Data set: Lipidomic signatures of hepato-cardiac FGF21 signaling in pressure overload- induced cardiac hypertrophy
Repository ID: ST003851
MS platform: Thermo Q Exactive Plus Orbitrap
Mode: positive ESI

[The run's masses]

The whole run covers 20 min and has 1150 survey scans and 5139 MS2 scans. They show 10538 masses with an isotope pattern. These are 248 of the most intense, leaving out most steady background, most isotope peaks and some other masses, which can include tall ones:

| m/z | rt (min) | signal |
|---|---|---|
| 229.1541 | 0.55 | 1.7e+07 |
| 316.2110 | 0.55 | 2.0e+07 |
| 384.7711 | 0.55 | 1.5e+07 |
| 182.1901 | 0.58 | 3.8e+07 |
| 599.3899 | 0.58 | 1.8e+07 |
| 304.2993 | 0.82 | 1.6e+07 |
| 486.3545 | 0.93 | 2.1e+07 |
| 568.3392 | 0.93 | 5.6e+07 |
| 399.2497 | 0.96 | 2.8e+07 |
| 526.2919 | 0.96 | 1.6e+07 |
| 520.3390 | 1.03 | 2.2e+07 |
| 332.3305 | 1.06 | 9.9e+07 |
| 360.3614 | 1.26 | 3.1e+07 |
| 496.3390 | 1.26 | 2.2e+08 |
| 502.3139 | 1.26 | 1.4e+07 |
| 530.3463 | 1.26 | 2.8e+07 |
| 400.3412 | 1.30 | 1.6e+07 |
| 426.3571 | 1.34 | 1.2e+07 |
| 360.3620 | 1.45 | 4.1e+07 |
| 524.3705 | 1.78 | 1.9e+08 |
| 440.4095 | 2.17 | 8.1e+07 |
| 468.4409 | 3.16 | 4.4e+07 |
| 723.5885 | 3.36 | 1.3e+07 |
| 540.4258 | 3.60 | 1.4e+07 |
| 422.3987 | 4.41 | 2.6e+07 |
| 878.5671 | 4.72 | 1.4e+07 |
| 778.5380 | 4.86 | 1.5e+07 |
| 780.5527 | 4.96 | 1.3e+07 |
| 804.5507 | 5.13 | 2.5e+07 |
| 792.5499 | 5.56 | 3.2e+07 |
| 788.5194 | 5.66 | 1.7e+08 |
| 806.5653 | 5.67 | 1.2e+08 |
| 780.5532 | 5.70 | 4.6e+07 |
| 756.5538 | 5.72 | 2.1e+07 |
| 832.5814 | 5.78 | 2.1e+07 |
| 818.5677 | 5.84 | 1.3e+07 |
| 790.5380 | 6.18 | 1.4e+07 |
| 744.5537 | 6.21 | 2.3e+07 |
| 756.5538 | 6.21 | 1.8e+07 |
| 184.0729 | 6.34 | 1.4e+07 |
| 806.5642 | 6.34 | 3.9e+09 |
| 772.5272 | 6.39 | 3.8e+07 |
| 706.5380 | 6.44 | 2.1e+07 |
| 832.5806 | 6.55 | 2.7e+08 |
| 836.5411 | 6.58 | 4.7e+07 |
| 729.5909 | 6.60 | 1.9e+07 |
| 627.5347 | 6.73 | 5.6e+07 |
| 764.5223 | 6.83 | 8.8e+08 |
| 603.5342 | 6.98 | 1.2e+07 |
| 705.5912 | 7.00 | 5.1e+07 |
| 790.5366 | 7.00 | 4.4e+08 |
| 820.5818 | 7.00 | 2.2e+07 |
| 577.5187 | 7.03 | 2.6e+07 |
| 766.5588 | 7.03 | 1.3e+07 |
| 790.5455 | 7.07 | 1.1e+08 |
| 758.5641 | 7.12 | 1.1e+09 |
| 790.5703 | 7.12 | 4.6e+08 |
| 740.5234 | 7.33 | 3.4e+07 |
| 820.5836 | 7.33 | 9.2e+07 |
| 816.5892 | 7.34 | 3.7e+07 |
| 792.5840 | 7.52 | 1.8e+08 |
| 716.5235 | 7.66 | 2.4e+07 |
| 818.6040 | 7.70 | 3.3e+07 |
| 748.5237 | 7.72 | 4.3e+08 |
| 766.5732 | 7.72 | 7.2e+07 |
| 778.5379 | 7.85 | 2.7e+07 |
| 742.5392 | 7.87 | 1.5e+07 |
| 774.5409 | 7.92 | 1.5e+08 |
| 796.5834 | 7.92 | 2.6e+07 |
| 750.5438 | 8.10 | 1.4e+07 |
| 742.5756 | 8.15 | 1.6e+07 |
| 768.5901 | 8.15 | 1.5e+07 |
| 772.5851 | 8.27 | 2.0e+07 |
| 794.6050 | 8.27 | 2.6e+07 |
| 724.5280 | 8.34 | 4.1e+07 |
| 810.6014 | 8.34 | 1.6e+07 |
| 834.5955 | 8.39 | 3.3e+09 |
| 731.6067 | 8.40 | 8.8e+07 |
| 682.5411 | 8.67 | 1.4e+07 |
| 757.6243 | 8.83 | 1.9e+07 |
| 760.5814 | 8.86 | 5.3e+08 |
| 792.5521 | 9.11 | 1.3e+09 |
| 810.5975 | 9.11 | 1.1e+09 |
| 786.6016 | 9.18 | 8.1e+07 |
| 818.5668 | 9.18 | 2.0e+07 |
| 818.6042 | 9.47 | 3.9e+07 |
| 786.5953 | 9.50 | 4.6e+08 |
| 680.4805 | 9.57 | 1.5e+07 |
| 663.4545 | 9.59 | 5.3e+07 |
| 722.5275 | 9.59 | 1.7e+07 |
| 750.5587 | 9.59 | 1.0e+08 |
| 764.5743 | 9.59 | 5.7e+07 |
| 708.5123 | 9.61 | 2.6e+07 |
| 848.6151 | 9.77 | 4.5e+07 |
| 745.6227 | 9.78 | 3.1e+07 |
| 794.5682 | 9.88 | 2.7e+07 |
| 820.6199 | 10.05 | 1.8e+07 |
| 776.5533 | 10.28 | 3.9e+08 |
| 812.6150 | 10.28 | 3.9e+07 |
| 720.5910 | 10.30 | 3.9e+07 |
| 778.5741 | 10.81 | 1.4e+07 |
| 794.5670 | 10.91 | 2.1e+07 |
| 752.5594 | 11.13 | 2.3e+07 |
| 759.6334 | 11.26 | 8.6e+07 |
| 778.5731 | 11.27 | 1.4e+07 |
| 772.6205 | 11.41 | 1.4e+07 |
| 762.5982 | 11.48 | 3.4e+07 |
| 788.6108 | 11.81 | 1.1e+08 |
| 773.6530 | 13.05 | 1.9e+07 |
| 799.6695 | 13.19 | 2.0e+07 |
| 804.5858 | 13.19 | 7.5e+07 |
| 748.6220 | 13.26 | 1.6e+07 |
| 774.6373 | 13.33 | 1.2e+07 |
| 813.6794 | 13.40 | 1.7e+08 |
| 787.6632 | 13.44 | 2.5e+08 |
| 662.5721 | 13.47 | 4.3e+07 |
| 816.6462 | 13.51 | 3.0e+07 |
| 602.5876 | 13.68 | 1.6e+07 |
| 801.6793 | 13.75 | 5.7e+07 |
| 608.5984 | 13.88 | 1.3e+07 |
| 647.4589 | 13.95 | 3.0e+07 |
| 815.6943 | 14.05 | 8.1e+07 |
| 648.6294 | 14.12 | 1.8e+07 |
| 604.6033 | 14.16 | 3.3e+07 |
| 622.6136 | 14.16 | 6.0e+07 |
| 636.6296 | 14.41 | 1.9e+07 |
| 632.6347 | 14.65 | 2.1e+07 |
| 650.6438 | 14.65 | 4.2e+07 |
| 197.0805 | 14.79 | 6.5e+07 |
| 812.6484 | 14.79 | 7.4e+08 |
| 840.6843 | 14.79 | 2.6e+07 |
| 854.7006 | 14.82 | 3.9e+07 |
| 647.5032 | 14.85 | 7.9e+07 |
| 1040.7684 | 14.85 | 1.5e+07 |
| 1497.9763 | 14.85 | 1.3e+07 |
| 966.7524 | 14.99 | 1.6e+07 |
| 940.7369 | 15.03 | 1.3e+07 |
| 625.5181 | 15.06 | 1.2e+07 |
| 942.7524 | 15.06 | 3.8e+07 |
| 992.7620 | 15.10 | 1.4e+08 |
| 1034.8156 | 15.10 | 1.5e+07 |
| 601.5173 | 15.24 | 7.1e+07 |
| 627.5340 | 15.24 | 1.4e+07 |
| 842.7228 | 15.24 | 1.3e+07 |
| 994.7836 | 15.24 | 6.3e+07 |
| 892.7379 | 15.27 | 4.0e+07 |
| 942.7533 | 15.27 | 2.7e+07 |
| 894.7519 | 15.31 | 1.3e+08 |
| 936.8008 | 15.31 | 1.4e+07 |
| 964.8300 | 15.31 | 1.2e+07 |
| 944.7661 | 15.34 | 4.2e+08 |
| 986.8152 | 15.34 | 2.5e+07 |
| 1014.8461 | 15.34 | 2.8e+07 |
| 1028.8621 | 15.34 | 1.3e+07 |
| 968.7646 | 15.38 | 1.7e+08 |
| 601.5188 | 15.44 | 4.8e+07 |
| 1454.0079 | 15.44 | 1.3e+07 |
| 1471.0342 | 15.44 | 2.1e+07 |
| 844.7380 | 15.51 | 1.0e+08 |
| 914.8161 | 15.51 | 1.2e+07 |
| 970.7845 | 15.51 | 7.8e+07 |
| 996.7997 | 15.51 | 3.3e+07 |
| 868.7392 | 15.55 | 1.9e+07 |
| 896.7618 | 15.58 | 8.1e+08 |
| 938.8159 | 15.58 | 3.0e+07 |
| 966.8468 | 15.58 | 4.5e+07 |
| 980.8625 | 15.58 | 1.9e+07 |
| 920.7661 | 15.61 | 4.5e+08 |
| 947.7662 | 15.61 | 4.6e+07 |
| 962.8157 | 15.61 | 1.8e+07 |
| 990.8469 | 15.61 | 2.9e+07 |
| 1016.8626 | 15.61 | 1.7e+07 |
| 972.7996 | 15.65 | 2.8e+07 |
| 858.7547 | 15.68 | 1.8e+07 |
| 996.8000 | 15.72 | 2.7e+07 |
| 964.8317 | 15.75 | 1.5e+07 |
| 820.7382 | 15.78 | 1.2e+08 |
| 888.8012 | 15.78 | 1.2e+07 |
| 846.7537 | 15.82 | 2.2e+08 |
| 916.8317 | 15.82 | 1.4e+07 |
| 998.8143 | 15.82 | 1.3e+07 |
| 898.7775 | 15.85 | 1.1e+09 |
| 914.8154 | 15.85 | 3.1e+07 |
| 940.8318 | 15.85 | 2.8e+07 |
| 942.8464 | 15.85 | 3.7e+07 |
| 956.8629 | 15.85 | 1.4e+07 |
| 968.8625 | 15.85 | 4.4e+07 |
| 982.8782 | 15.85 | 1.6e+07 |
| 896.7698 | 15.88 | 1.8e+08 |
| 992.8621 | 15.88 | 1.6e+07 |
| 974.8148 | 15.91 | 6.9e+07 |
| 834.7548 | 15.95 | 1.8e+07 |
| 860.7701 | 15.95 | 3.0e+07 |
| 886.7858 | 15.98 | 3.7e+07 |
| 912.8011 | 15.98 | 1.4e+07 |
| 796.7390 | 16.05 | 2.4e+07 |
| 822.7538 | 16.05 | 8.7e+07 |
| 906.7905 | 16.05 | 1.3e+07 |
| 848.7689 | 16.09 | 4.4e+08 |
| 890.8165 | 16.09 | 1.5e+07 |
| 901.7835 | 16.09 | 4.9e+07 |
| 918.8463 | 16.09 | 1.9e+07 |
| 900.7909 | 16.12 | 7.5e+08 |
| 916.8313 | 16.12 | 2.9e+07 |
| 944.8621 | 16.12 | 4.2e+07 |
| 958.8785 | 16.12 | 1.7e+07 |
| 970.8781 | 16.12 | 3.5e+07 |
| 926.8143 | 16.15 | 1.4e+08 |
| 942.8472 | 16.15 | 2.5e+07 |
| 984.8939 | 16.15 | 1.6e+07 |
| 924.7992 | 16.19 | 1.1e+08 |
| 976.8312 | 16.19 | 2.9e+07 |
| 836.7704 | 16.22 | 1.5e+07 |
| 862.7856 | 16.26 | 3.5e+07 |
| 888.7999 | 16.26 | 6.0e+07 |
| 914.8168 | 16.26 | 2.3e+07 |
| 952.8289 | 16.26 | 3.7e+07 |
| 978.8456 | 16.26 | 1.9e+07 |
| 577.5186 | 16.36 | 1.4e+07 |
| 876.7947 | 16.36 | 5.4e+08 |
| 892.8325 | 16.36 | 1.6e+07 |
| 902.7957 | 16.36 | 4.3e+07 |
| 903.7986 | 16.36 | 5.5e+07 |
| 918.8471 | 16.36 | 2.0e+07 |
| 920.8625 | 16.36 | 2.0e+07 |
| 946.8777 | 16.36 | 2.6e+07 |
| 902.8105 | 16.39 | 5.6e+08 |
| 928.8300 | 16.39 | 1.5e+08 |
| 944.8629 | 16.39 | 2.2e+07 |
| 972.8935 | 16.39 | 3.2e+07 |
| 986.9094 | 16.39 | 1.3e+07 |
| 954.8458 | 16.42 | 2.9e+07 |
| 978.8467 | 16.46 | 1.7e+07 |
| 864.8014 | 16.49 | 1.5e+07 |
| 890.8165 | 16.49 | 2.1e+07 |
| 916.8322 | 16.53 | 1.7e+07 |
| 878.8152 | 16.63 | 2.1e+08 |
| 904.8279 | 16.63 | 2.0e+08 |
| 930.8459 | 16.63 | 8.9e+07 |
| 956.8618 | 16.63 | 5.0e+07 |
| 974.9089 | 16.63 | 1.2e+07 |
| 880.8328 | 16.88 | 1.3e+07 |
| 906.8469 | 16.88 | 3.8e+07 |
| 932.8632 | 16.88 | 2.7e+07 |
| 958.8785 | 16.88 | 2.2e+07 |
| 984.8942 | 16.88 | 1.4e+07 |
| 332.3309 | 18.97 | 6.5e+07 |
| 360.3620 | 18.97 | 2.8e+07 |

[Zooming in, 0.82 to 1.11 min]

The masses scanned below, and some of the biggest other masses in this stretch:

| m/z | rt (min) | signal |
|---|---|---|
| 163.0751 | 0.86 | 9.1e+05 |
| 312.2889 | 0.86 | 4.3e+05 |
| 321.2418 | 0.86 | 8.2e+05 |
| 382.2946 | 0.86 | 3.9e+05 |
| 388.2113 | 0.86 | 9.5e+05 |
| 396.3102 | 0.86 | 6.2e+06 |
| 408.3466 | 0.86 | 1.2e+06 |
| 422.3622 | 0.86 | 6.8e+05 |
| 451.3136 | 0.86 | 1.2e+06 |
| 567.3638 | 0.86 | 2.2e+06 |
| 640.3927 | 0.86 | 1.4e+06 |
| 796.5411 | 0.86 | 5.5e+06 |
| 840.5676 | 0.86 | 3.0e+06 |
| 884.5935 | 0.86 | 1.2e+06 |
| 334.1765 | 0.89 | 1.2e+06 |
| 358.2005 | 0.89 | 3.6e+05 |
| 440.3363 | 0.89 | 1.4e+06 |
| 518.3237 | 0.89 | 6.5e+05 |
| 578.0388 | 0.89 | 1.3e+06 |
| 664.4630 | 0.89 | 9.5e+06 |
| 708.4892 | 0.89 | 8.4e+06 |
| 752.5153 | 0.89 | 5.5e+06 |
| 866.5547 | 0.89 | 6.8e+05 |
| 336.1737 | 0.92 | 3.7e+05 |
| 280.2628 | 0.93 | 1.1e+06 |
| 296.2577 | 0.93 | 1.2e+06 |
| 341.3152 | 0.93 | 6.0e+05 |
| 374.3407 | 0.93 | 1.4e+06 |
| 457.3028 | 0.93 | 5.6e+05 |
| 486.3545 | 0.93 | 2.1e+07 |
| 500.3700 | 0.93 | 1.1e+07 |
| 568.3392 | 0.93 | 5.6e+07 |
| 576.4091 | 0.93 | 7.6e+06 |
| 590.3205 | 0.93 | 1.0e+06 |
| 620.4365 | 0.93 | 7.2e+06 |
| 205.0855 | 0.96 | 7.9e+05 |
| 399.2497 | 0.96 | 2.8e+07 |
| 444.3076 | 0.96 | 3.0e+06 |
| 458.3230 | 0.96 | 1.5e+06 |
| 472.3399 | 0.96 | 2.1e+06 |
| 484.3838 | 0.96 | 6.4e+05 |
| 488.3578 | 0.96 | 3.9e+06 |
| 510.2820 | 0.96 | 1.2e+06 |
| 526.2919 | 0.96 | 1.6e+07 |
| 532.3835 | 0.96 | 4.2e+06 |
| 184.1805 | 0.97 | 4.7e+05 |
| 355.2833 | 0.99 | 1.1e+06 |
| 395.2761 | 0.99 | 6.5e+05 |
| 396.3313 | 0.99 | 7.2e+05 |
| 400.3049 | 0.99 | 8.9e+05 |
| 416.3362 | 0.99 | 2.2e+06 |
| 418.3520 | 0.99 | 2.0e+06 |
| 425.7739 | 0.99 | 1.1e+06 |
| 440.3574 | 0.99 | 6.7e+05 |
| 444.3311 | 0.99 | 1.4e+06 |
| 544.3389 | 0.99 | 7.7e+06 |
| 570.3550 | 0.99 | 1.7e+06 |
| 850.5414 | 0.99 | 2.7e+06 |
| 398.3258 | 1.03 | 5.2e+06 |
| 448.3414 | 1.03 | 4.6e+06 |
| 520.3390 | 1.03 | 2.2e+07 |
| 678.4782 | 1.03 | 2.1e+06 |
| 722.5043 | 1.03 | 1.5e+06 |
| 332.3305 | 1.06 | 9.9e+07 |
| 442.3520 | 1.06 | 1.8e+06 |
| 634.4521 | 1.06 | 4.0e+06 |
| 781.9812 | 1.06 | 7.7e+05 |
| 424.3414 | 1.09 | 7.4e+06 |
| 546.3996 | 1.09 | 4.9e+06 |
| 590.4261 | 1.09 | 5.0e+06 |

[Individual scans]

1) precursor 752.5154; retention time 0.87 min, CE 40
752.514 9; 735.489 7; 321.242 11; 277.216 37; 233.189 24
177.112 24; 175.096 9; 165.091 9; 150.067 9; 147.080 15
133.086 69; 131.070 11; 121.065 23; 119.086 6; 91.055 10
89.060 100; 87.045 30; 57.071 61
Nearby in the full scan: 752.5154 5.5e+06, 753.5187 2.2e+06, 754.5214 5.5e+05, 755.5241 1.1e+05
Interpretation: [M+NH4]+ of C38H70O13, probably CC(C)(C)CC(C)(C)c1ccc(OCCOCCOCCOCCOCCOCCOCCOCCOCCOCCOCCOCCO)cc1. Likely class: Benzene and substituted derivatives.
Candidates for C38H70O13 [M+NH4]+, with the chance of each:
CC(C)(C)CC(C)(C)c1ccc(OCCOCCOCCOCCOCCOCCOCCOCCOCCOCCOCCOCCO)cc1 (73%)
CCCCCCCCc1ccc(OCCOCCOCCOCCOCCOCCOCCOCCOCCOCCOCCOCCO)cc1 (4%)
not listed (23%)
Peak assignments:
m/z 752.514 C38H74NO13+ (precursor)
m/z 735.489 C38H71O13+ (loss of NH3)
m/z 321.242 C20H33O3+
m/z 277.216 C18H29O2+
m/z 233.189 C16H25O+
m/z 177.112 C8H17O4+
m/z 175.096 C8H15O4+
m/z 165.091 C10H13O2+
m/z 147.080 C10H11O+
m/z 133.086 C6H13O3+
m/z 131.070 C6H11O3+
m/z 121.065 C8H9O+
m/z 119.086 C9H11+
m/z 91.055 C7H7+
m/z 89.060 C4H9O2+
m/z 87.045 C4H7O2+
m/z 57.071 C4H9+

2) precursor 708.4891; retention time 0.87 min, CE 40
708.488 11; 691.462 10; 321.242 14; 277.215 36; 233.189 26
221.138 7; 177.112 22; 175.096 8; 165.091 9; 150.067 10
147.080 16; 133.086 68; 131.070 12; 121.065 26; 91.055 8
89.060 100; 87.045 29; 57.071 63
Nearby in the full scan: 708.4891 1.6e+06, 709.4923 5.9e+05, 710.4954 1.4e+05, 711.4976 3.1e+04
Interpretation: Tentatively Octoxynol-11, CC(C)(C)CC(C)(C)c1ccc(OCCOCCOCCOCCOCCOCCOCCOCCOCCOCCOCCO)cc1 (C36H66O12, [M+NH4]+). Likely class: Benzene and substituted derivatives.
Candidates for C36H66O12 [M+NH4]+, with the chance of each:
Octoxynol-11, CC(C)(C)CC(C)(C)c1ccc(OCCOCCOCCOCCOCCOCCOCCOCCOCCOCCOCCO)cc1 (64%)
CCCCCCCCc1ccc(OCCOCCOCCOCCOCCOCCOCCOCCOCCOCCOCCO)cc1 (3%)
not listed (33%)
Peak assignments:
m/z 708.488 C36H70NO12+ (precursor)
m/z 691.462 C36H67O12+ (loss of NH3)
m/z 321.242 C20H33O3+
m/z 277.215 C18H29O2+
m/z 233.189 C16H25O+
m/z 221.138 C10H21O5+
m/z 177.112 C8H17O4+
m/z 175.096 C8H15O4+
m/z 165.091 C10H13O2+
m/z 147.080 C10H11O+
m/z 133.086 C6H13O3+
m/z 131.070 C6H11O3+
m/z 121.065 C8H9O+
m/z 91.055 C7H7+
m/z 89.060 C4H9O2+
m/z 87.045 C4H7O2+
m/z 57.071 C4H9+

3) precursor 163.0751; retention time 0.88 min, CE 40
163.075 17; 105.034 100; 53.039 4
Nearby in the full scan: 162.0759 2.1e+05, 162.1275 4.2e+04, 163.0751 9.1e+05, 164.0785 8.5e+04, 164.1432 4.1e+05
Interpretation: Ion formula C10H11O2+; adduct and structure open.
Peak assignments:
m/z 163.075 C10H11O2+ (precursor)
m/z 105.034 C7H5O+ (loss of C3H6O)
m/z 53.039 C4H5+

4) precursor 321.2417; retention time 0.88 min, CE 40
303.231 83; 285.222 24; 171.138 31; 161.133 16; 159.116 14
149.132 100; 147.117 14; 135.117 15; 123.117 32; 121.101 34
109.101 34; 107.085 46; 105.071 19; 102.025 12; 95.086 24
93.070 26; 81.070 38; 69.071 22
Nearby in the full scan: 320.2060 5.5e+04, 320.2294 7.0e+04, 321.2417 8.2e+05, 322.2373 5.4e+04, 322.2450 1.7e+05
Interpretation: Comes out with scan 2, whose fragments include this mass, so it may be a piece formed before the scan. Without that clue: Ion formula C20H33O3+; adduct and structure open.
Peak assignments:
m/z 303.231 C20H31O2+ (loss of H2O)
m/z 285.222 C20H29O+ (loss of 2 H2O)
m/z 171.138 C10H19O2+
m/z 161.133 C12H17+
m/z 159.116 C12H15+
m/z 149.132 C11H17+
m/z 147.117 C11H15+
m/z 135.117 C10H15+
m/z 123.117 C9H15+
m/z 121.101 C9H13+
m/z 109.101 C8H13+
m/z 107.085 C8H11+
m/z 105.071 C8H9+
m/z 95.086 C7H11+
m/z 93.070 C7H9+
m/z 81.070 C6H9+
m/z 69.071 C5H9+

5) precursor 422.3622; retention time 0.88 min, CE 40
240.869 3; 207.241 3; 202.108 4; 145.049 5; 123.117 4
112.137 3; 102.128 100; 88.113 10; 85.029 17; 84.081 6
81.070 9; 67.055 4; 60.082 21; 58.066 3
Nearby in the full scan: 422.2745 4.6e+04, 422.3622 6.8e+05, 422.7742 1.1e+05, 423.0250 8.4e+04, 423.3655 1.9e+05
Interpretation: Ion formula C26H48NO3+; adduct and structure open. Likely class: Fatty Acyls. A better scan would help confirm this.
Candidates for C26H48NO3 [M]+, with the chance of each:
CCC=CCC=CCC=CCCCCCCCCCOC(CC(=O)O)C[N+](C)(C)C (in silico) (12%)
not listed (88%)
Peak assignments:
m/z 102.128 C6H16N+
m/z 88.113 C5H14N+
m/z 85.029 C4H5O2+
m/z 84.081 C5H10N+
m/z 81.070 C6H9+
m/z 67.055 C5H7+
m/z 60.082 C3H10N+

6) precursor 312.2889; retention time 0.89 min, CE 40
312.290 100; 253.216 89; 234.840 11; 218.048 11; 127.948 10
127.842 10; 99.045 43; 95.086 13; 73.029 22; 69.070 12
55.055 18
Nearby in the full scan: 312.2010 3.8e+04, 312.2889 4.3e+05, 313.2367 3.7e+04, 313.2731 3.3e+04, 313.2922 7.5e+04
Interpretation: C19H38NO2+; most likely C19H38NO2 as [M]+. No structure assigned. Likely class: Organonitrogen compounds.
Peak assignments:
m/z 312.290 C19H38NO2+ (precursor)
m/z 253.216 C16H29O2+ (loss of C3H9N)
m/z 99.045 C5H7O2+
m/z 95.086 C7H11+
m/z 73.029 C3H5O2+
m/z 69.070 C5H9+
m/z 55.055 C4H7+

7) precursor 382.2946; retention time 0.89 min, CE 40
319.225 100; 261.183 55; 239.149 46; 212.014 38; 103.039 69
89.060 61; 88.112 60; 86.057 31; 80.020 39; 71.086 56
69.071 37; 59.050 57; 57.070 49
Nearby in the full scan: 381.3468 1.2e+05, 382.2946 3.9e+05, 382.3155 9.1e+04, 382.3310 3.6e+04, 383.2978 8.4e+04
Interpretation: Best ion formula, uncertain: C22H40NO4+.
Peak assignments:
m/z 103.039 C4H7O3+
m/z 88.112 C5H14N+
m/z 71.086 C5H11+
m/z 69.071 C5H9+
m/z 59.050 C3H7O+
m/z 57.070 C4H9+

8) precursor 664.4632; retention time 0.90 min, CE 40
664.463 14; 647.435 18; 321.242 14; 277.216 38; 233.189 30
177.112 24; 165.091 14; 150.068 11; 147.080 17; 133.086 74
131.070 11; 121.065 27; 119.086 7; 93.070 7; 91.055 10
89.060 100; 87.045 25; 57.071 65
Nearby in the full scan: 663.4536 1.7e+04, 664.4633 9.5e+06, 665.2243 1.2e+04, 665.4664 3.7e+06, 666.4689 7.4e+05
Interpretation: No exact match. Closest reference: Nonoxynol-9, CCCCCCCCCc1ccc(OCCOCCOCCOCCOCCOCCOCCOCCOCCO)cc1 ([M+NH4]+ 634.4525), shifted by +30.0106 (+CH2O). So [M+NH4]+ of C34H62O11. The scaffold is a hypothesis.
Peak assignments:
m/z 664.463 C34H66NO11+ (precursor)
m/z 647.435 C34H63O11+ (loss of NH3)
m/z 321.242 C20H33O3+
m/z 277.216 C18H29O2+
m/z 177.112 C8H17O4+
m/z 165.091 C10H13O2+
m/z 147.080 C10H11O+
m/z 133.086 C6H13O3+
m/z 131.070 C6H11O3+
m/z 121.065 C8H9O+
m/z 119.086 C9H11+
m/z 93.070 C7H9+
m/z 91.055 C7H7+
m/z 89.060 C4H9O2+
m/z 87.045 C4H7O2+
m/z 57.071 C4H9+

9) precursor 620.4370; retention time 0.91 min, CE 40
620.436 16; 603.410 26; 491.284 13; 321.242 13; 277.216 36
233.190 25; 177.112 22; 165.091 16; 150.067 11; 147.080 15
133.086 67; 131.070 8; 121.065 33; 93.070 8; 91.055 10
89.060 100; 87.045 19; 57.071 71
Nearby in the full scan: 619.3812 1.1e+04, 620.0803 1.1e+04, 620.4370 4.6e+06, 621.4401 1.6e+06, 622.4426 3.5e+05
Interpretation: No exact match. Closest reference: Nonoxynol-9, CCCCCCCCCc1ccc(OCCOCCOCCOCCOCCOCCOCCOCCOCCO)cc1 ([M+NH4]+ 634.4525), shifted by -14.0157 (-CH2). That gives C32H58O10 ([M+NH4]+). Most simply one CH2 fewer (demethylated form or lower homolog), position undetermined. Treat the relationship as a lead only.
Peak assignments:
m/z 620.436 C32H62NO10+ (precursor)
m/z 603.410 C32H59O10+ (loss of NH3)
m/z 491.284 C24H43O10+
m/z 321.242 C20H33O3+
m/z 277.216 C18H29O2+
m/z 233.190 C16H25O+
m/z 177.112 C8H17O4+
m/z 165.091 C10H13O2+
m/z 147.080 C10H11O+
m/z 133.086 C6H13O3+
m/z 131.070 C6H11O3+
m/z 121.065 C8H9O+
m/z 93.070 C7H9+
m/z 91.055 C7H7+
m/z 89.060 C4H9O2+
m/z 87.045 C4H7O2+
m/z 57.071 C4H9+

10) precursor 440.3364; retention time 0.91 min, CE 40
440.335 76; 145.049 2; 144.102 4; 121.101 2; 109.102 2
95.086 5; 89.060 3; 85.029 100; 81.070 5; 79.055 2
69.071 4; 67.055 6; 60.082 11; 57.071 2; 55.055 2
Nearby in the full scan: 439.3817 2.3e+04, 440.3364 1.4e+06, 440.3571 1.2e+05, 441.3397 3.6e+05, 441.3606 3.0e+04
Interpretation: acylcarnitine; CAR 18:2;O; C25H45NO5; [M+H]+.
Peak assignments:
m/z 440.335 C25H46NO5+ (precursor)
m/z 144.102 C7H14NO2+
m/z 95.086 C7H11+
m/z 85.029 C4H5O2+
m/z 81.070 C6H9+
m/z 69.071 C5H9+
m/z 67.055 C5H7+
m/z 60.082 C3H10N+

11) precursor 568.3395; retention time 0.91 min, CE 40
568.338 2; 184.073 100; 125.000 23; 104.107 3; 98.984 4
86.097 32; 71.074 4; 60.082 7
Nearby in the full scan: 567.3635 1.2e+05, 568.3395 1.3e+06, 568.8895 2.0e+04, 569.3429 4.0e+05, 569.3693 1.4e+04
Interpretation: Fragments are those of a lysophosphatidylcholine. Mass fits LPC 22:6, C30H50NO7P, as [M+H]+.
Peak assignments:
m/z 568.338 C30H51NO7P+ (precursor)
m/z 184.073 C5H15NO4P+
m/z 125.000 C2H6O4P+
m/z 86.097 C5H12N+
m/z 60.082 C3H10N+

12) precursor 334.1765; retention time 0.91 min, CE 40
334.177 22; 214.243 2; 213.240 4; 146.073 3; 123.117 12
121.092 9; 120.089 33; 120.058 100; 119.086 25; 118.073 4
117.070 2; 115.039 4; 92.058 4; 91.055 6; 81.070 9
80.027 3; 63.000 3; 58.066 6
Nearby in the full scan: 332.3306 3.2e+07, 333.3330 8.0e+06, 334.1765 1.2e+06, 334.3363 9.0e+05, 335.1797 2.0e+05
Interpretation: Low-mass fragments fit 123.117 C9H15+, 119.086 C9H11+, 91.055 C7H7+, 81.070 C6H9+, 58.066 C3H8N+. Formula candidates: C17H24N3O4+, score 0.26. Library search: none.

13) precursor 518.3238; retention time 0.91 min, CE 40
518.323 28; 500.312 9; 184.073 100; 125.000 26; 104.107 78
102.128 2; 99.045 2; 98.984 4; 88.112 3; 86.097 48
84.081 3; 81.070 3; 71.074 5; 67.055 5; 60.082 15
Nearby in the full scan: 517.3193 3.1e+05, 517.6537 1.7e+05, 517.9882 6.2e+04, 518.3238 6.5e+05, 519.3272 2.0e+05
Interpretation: LPC 18:3, C26H48NO7P, [M+H]+; lysophosphatidylcholine by its class-specific fragments. The chain is known only by its carbons and double bonds.
Peak assignments:
m/z 518.323 C26H49NO7P+ (precursor)
m/z 500.312 C26H47NO6P+ (loss of H2O)
m/z 184.073 C5H15NO4P+
m/z 125.000 C2H6O4P+
m/z 104.107 C5H14NO+
m/z 86.097 C5H12N+
m/z 67.055 C5H7+
m/z 60.082 C3H10N+

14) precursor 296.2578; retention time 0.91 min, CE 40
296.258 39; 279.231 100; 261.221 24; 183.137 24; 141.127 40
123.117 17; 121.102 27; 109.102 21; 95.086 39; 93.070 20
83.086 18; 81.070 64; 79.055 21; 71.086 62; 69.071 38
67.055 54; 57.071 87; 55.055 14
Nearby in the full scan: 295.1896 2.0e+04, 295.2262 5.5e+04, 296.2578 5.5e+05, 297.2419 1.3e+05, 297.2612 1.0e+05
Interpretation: Ion formula C18H34NO2+; adduct and structure open.
Peak assignments:
m/z 296.258 C18H34NO2+ (precursor)
m/z 279.231 C18H31O2+ (loss of NH3)
m/z 261.221 C18H29O+ (loss of H2O + NH3)
m/z 141.127 C9H17O+
m/z 123.117 C9H15+
m/z 121.102 C9H13+
m/z 109.102 C8H13+
m/z 95.086 C7H11+
m/z 93.070 C7H9+
m/z 83.086 C6H11+
m/z 81.070 C6H9+
m/z 79.055 C6H7+
m/z 71.086 C5H11+
m/z 69.071 C5H9+
m/z 67.055 C5H7+
m/z 57.071 C4H9+
m/z 55.055 C4H7+

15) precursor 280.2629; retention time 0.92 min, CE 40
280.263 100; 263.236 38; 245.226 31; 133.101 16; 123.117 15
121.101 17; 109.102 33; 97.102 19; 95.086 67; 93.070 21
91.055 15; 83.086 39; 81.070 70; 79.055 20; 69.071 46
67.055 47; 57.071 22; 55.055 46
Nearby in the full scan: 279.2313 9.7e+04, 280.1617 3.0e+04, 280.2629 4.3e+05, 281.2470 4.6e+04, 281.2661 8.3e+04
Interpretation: Ion formula C18H34NO+; adduct and structure open. Likely class: Fatty Acyls.
Peak assignments:
m/z 280.263 C18H34NO+ (precursor)
m/z 263.236 C18H31O+ (loss of NH3)
m/z 133.101 C10H13+
m/z 123.117 C9H15+
m/z 121.101 C9H13+
m/z 109.102 C8H13+
m/z 97.102 C7H13+
m/z 95.086 C7H11+
m/z 93.070 C7H9+
m/z 91.055 C7H7+
m/z 83.086 C6H11+
m/z 81.070 C6H9+
m/z 79.055 C6H7+
m/z 69.071 C5H9+
m/z 67.055 C5H7+
m/z 57.071 C4H9+
m/z 55.055 C4H7+

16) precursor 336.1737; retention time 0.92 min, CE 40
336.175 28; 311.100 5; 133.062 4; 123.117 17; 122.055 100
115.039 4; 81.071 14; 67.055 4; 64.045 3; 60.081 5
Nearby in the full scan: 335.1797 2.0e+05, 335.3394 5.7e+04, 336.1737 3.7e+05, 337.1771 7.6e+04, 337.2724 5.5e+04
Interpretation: Low-mass fragments fit 123.117 C9H15+, 81.071 C6H9+, 60.081 C3H10N+. No formula scored well. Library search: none.

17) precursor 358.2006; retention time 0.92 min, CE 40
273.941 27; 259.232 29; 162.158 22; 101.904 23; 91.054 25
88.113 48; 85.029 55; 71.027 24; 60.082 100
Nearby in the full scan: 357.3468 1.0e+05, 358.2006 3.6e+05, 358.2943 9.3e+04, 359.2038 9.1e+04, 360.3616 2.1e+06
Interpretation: Formula candidates: C21H28NO4+, score 0.64. If C21H28NO4+: fragment formulas: 91.054 C7H7+, 85.029 C4H5O2+. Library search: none.

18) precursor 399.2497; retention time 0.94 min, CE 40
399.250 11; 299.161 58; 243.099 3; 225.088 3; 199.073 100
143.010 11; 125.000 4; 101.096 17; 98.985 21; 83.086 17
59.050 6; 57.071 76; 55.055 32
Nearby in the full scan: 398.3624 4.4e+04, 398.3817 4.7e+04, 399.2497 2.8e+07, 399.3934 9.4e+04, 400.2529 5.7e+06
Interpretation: [M+H]+ of Tri(butoxyethyl)phosphate (C18H39O7P); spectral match. CCCCOCCOP(=O)(OCCOCCCC)OCCOCCCC.
Peak assignments:
m/z 399.250 C18H40O7P+ (precursor)
m/z 299.161 C12H28O6P+
m/z 243.099 C8H20O6P+
m/z 225.088 C8H18O5P+
m/z 199.073 C6H16O5P+
m/z 143.010 C2H8O5P+
m/z 125.000 C2H6O4P+
m/z 101.096 C6H13O+
m/z 98.985 H4O4P+
m/z 83.086 C6H11+
m/z 59.050 C3H7O+
m/z 57.071 C4H9+
m/z 55.055 C4H7+

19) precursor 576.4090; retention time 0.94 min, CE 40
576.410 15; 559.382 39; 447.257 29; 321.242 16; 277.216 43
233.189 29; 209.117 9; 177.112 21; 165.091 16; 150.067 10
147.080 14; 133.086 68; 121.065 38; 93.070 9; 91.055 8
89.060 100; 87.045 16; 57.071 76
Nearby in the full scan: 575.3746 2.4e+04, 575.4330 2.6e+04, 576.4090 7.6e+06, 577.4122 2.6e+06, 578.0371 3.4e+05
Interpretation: Tentatively Anapoe-X-114, CC(C)(C)CC(C)(C)c1ccc(OCCOCCOCCOCCOCCOCCOCCOCCO)cc1 (C30H54O9, [M+NH4]+).
Candidates for C30H54O9 [M+NH4]+, with the chance of each:
Anapoe-X-114, CC(C)(C)CC(C)(C)c1ccc(OCCOCCOCCOCCOCCOCCOCCOCCO)cc1 (54%)
CCCCCCCCc1ccc(OCCOCCOCCOCCOCCOCCOCCOCCO)cc1 (11%)
not listed (35%)
Peak assignments:
m/z 576.410 C30H58NO9+ (precursor)
m/z 277.216 C18H29O2+
m/z 233.189 C16H25O+
m/z 209.117 C12H17O3+
m/z 177.112 C8H17O4+
m/z 165.091 C10H13O2+
m/z 147.080 C10H11O+
m/z 133.086 C6H13O3+
m/z 121.065 C8H9O+
m/z 93.070 C7H9+
m/z 91.055 C7H7+
m/z 89.060 C4H9O2+
m/z 87.045 C4H7O2+
m/z 57.071 C4H9+

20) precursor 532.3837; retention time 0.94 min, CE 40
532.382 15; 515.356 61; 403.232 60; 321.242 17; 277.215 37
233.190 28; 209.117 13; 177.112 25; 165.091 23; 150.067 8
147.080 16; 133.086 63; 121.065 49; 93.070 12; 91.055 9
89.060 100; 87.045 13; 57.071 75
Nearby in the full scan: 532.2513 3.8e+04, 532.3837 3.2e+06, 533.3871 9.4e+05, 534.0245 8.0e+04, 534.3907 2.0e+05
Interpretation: [M+NH4]+ of C28H50O8, probably CC(C)(C)CC(C)(C)c1ccc(OCCOCCOCCOCCOCCOCCOCCO)cc1. Likely class: Benzene and substituted derivatives.
Candidates for C28H50O8 [M+NH4]+, with the chance of each:
CC(C)(C)CC(C)(C)c1ccc(OCCOCCOCCOCCOCCOCCOCCO)cc1 (75%)
not listed (25%)
Peak assignments:
m/z 532.382 C28H54NO8+ (precursor)
m/z 515.356 C28H51O8+ (loss of NH3)
m/z 403.232 C20H35O8+
m/z 277.215 C18H29O2+
m/z 233.190 C16H25O+
m/z 209.117 C12H17O3+
m/z 165.091 C10H13O2+
m/z 147.080 C10H11O+
m/z 121.065 C8H9O+
m/z 93.070 C7H9+
m/z 91.055 C7H7+
m/z 87.045 C4H7O2+
m/z 57.071 C4H9+

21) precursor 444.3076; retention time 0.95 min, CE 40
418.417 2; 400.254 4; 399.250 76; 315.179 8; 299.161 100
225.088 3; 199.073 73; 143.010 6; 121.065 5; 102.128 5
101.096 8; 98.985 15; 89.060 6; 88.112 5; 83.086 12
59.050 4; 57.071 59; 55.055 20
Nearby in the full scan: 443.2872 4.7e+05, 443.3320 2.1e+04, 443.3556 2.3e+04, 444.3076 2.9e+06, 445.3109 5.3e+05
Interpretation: C20H47NO7P+; most likely C20H43O7P as [M+NH4]+. No structure assigned. Likely class: Organic phosphoric acids and derivatives.
Peak assignments:
m/z 399.250 C18H40O7P+ (loss of C2H7N)
m/z 299.161 C12H28O6P+
m/z 199.073 C6H16O5P+
m/z 143.010 C2H8O5P+
m/z 121.065 C8H9O+
m/z 101.096 C6H13O+
m/z 98.985 H4O4P+
m/z 89.060 C4H9O2+
m/z 83.086 C6H11+
m/z 57.071 C4H9+
m/z 55.055 C4H7+

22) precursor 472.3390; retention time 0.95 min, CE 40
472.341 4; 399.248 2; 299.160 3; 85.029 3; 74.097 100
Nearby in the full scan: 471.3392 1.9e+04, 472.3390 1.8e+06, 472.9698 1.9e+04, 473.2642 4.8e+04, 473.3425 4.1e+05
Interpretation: Best ion formula, uncertain: C29H46NO4+. Likely class: Fatty Acyls. A better scan would help confirm this.
Peak assignments:
m/z 472.341 C29H46NO4+ (precursor)
m/z 74.097 C4H12N+

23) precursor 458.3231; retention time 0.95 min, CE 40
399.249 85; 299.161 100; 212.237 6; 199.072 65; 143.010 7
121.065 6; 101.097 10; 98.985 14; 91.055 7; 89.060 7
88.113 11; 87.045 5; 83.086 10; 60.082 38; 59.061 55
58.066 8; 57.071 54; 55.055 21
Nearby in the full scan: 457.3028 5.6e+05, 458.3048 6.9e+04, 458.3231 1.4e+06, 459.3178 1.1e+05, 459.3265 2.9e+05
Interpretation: Best ion formula, uncertain: C26H45NNaO4+. This ion alone may not settle the call.
Peak assignments:
m/z 299.161 C17H24NaO3+
m/z 212.237 C14H30N+
m/z 199.072 C11H12NaO2+
m/z 143.010 C7H4NaO2+
m/z 121.065 C8H9O+
m/z 101.097 C6H13O+
m/z 91.055 C7H7+
m/z 88.113 C5H14N+
m/z 87.045 C4H7O2+
m/z 83.086 C6H11+
m/z 60.082 C3H10N+
m/z 58.066 C3H8N+
m/z 57.071 C4H9+
m/z 55.055 C4H7+

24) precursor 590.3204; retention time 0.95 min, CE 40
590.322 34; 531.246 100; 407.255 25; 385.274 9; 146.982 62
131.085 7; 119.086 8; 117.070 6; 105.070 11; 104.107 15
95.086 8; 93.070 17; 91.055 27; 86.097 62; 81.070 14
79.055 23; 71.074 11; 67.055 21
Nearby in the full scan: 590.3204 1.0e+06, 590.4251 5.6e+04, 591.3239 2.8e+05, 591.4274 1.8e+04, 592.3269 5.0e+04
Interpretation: Appears at about the same time as scan 11, and the two masses fit one molecule, C30H50NO7P, as [M+H]+ there and [M+Na]+ here. The ion is then C30H50NNaO7P+.
Peak assignments:
m/z 590.322 C30H50NNaO7P+ (precursor)
m/z 146.982 C2H5NaO4P+
m/z 131.085 C10H11+
m/z 119.086 C9H11+
m/z 117.070 C9H9+
m/z 105.070 C8H9+
m/z 104.107 C5H14NO+
m/z 95.086 C7H11+
m/z 93.070 C7H9+
m/z 91.055 C7H7+
m/z 86.097 C5H12N+
m/z 81.070 C6H9+
m/z 79.055 C6H7+
m/z 67.055 C5H7+

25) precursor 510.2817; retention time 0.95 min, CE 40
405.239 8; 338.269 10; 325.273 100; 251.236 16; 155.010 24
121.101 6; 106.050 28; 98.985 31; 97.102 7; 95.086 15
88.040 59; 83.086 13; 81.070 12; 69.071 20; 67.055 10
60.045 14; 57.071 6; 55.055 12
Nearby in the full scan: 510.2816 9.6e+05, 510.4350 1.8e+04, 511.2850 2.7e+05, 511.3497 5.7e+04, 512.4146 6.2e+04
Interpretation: Likely the lipid LPS 17:1 (C23H44NO9P, [M+H]+).
Peak assignments:
m/z 405.239 C20H38O6P+
m/z 338.269 C20H36NO3+
m/z 325.273 C20H37O3+
m/z 251.236 C17H31O+
m/z 155.010 C3H8O5P+
m/z 121.101 C9H13+
m/z 106.050 C3H8NO3+
m/z 98.985 H4O4P+
m/z 97.102 C7H13+
m/z 95.086 C7H11+
m/z 88.040 C3H6NO2+
m/z 83.086 C6H11+
m/z 81.070 C6H9+
m/z 69.071 C5H9+
m/z 67.055 C5H7+
m/z 60.045 C2H6NO+
m/z 57.071 C4H9+
m/z 55.055 C4H7+

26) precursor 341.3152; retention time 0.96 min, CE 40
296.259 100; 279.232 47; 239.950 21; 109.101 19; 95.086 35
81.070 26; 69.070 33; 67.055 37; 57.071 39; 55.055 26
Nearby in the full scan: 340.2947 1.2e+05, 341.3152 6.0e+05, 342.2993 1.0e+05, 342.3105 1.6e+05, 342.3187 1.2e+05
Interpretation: Best ion formula, uncertain: C20H41N2O2+. This ion alone may not settle the call.
Peak assignments:
m/z 296.259 C18H34NO2+ (loss of C2H7N)
m/z 109.101 C8H13+
m/z 95.086 C7H11+
m/z 81.070 C6H9+
m/z 69.070 C5H9+
m/z 67.055 C5H7+
m/z 57.071 C4H9+
m/z 55.055 C4H7+

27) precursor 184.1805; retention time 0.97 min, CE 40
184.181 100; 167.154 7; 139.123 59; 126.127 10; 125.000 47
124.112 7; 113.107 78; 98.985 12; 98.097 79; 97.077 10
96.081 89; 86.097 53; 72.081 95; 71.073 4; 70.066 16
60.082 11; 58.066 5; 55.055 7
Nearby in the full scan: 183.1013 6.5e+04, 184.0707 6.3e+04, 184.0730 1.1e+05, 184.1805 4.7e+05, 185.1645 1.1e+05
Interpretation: Ion formula C10H22N3+; adduct and structure open.
Candidates for C10H21N3 [M+H]+, with the chance of each:
N'-(3,4,5,6-tetrahydro-2H-azepin-7-yl)butane-1,4-diamine, NCCCCNC1=NCCCCC1 (21%)
not listed (79%)
Peak assignments:
m/z 184.181 C10H22N3+ (precursor)
m/z 167.154 C10H19N2+ (loss of NH3)
m/z 139.123 C8H15N2+ (loss of C2H7N)
m/z 126.127 C8H16N+ (loss of C2H6N2)
m/z 124.112 C8H14N+ (loss of C2H8N2)
m/z 113.107 C6H13N2+ (loss of C4H9N)
m/z 98.097 C6H12N+ (loss of C4H10N2)
m/z 97.077 C5H9N2+ (loss of C5H13N)
m/z 96.081 C6H10N+ (loss of C4H12N2)
m/z 86.097 C5H12N+ (loss of C5H10N2)
m/z 72.081 C4H10N+
m/z 70.066 C4H8N+
m/z 60.082 C3H10N+
m/z 58.066 C3H8N+
m/z 55.055 C4H7+

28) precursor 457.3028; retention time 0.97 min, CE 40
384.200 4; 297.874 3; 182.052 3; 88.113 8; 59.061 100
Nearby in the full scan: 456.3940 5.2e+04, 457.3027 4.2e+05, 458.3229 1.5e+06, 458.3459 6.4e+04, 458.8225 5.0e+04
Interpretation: Low-mass fragments fit 88.113 C5H14N+, 59.061 C2H7N2+. No formula scored well. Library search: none.

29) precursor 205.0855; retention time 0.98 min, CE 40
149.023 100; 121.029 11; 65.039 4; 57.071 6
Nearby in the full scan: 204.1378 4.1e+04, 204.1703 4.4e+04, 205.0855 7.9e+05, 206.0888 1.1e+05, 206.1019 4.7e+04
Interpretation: [M+H-H2O]+ of C12H14O4, probably Monobutyl phthalate, CCCCOC(=O)c1ccccc1C(=O)O. Likely class: Benzene and substituted derivatives.
Candidates for C12H14O4 [M+H-H2O]+, with the chance of each:
Monobutyl phthalate, CCCCOC(=O)c1ccccc1C(=O)O (82%)
not listed (18%)
Peak assignments:
m/z 149.023 C8H5O3+ (loss of C4H8)
m/z 121.029 C7H5O2+ (loss of C5H8O)
m/z 57.071 C4H9+

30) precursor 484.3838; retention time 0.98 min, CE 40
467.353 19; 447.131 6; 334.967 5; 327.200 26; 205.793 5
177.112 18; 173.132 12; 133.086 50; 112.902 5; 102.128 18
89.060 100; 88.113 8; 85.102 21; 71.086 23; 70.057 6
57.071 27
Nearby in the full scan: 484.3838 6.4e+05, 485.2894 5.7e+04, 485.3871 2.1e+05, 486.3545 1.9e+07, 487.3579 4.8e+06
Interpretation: C24H54NO8+; most likely C24H50O8 as [M+NH4]+. No structure assigned. Likely class: Organooxygen compounds.
Candidates for C24H50O8 [M+NH4]+, with the chance of each:
CCCCCCCCCCOCCOCCOCCOCCOCCOCCOCCO (17%)
CCCCCCCCC(C)OCCOCCOCCOCCOCCOCCOCCO (in silico) (3%)
not listed (80%)
Peak assignments:
m/z 177.112 C8H17O4+
m/z 173.132 C13H17+
m/z 133.086 C6H13O3+
m/z 89.060 C4H9O2+
m/z 85.102 C6H13+
m/z 71.086 C5H11+
m/z 57.071 C4H9+

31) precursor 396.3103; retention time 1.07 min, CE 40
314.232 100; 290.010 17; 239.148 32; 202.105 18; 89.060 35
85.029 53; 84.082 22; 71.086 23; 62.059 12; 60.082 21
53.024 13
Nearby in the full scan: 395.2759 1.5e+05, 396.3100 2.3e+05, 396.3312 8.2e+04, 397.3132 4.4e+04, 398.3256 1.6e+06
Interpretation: Best ion formula, uncertain: C23H42NO4+. Likely class: Fatty Acyls.
Peak assignments:
m/z 314.232 C17H32NO4+ (loss of C6H10)
m/z 85.029 C4H5O2+
m/z 84.082 C5H10N+
m/z 71.086 C5H11+
m/z 60.082 C3H10N+

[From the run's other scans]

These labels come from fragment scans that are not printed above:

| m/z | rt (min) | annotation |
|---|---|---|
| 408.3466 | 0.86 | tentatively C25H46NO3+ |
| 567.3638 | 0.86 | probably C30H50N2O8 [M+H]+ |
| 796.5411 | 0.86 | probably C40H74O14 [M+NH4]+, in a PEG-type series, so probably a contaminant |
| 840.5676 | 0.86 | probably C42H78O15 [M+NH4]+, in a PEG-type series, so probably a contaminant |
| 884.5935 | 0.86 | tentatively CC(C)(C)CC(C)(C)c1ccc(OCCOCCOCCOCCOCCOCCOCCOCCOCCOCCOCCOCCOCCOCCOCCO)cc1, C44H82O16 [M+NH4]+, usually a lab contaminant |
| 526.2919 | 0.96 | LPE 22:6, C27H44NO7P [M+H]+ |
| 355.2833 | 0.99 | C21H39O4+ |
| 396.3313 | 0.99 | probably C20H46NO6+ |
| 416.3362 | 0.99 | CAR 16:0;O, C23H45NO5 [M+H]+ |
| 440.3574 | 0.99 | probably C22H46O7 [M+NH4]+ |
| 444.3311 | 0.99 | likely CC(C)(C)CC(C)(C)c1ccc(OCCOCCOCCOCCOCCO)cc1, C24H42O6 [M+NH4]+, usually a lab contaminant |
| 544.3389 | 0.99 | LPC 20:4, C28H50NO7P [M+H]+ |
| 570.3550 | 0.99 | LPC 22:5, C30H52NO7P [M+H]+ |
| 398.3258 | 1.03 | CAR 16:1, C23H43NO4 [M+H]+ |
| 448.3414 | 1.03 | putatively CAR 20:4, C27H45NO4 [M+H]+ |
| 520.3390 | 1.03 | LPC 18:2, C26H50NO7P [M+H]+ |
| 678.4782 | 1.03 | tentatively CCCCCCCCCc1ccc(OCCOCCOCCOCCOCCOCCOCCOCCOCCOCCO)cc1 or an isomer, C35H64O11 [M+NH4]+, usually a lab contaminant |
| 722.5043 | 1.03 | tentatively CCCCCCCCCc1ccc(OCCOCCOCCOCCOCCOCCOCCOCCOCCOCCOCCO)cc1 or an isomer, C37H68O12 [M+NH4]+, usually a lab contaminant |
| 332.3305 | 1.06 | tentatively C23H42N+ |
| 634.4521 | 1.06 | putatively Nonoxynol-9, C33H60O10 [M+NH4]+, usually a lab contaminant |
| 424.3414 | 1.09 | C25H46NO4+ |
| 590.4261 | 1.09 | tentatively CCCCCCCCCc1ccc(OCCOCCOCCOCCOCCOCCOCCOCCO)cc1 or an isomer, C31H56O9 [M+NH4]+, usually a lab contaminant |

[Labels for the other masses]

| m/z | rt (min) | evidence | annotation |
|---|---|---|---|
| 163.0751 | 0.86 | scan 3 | C10H11O2+ |
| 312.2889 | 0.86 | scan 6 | probably C19H38NO2 [M]+ |
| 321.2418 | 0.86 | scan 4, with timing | C20H33O3+, probably an in-source fragment of the molecule that gives 708.4892 (tentatively Octoxynol-11), usually a lab contaminant |
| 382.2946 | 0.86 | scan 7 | tentatively C22H40NO4+ |
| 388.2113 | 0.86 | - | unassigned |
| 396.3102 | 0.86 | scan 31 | tentatively C23H42NO4+ |
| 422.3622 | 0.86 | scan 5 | probably C26H48NO3+ |
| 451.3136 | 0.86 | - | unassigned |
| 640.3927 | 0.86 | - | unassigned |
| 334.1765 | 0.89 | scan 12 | unassigned |
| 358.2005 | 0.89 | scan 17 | unassigned |
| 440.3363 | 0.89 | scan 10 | CAR 18:2;O, C25H45NO5 [M+H]+ |
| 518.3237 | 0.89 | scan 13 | LPC 18:3, C26H48NO7P [M+H]+ |
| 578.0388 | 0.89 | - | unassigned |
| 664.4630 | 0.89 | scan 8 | probably C34H62O11 [M+NH4]+, in a PEG-type series, so probably a contaminant |
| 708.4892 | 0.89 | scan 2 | tentatively Octoxynol-11, C36H66O12 [M+NH4]+, usually a lab contaminant |
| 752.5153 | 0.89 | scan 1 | likely CC(C)(C)CC(C)(C)c1ccc(OCCOCCOCCOCCOCCOCCOCCOCCOCCOCCOCCOCCO)cc1, C38H70O13 [M+NH4]+, usually a lab contaminant |
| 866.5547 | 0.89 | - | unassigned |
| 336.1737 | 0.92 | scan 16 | unassigned |
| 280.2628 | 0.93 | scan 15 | C18H34NO+ |
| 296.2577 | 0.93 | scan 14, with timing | C18H34NO2+, probably an in-source fragment of the molecule that gives 341.3152 (tentatively C20H41N2O2+) |
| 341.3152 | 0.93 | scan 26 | tentatively C20H41N2O2+ |
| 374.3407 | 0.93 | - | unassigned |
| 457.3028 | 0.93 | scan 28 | unassigned |
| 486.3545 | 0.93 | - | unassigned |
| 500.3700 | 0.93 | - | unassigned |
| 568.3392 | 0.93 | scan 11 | LPC 22:6, C30H50NO7P [M+H]+ |
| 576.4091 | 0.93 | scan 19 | tentatively Anapoe-X-114, C30H54O9 [M+NH4]+, usually a lab contaminant |
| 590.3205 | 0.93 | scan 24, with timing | probably [M+Na]+ of the molecule that gives 568.3392 (LPC 22:6) |
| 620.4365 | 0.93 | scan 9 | probably C32H58O10 [M+NH4]+, in a PEG-type series, so probably a contaminant |
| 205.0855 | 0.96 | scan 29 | likely Monobutyl phthalate, C12H14O4 [M+H-H2O]+, usually a lab contaminant |
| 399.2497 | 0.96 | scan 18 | putatively Tri(butoxyethyl)phosphate, C18H39O7P [M+H]+, usually a lab contaminant |
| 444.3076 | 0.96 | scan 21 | probably C20H43O7P [M+NH4]+ |
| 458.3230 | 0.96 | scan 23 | tentatively C26H45NNaO4+ |
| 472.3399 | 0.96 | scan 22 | tentatively C29H46NO4+ |
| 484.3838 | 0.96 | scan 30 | probably C24H50O8 [M+NH4]+ |
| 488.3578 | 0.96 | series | probably a PEG-type polymer or detergent, in a series 44.026 Da apart in neutral mass |
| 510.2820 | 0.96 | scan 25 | likely LPS 17:1, C23H44NO9P [M+H]+ |
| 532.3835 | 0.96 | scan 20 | likely CC(C)(C)CC(C)(C)c1ccc(OCCOCCOCCOCCOCCOCCOCCO)cc1, C28H50O8 [M+NH4]+, usually a lab contaminant |
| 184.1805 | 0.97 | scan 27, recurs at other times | C10H22N3+ (perhaps background, or a peak's tail) |
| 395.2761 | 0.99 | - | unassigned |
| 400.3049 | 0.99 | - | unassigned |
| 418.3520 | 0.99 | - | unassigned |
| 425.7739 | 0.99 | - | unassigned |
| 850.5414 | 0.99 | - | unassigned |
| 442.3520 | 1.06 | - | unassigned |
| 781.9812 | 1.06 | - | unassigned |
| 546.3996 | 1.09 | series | probably a PEG-type polymer or detergent, in a series 44.026 Da apart in neutral mass |

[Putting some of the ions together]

- At 0.89 min, 2 masses probably come from one molecule, tentatively Octoxynol-11 (C36H66O12), usually a lab contaminant: 708.4892 [M+NH4]+ and 321.2418 fragment.
- At 0.93 min, 2 masses probably come from one molecule, LPC 22:6 (C30H50NO7P): 568.3392 [M+H]+ and 590.3205 [M+Na]+.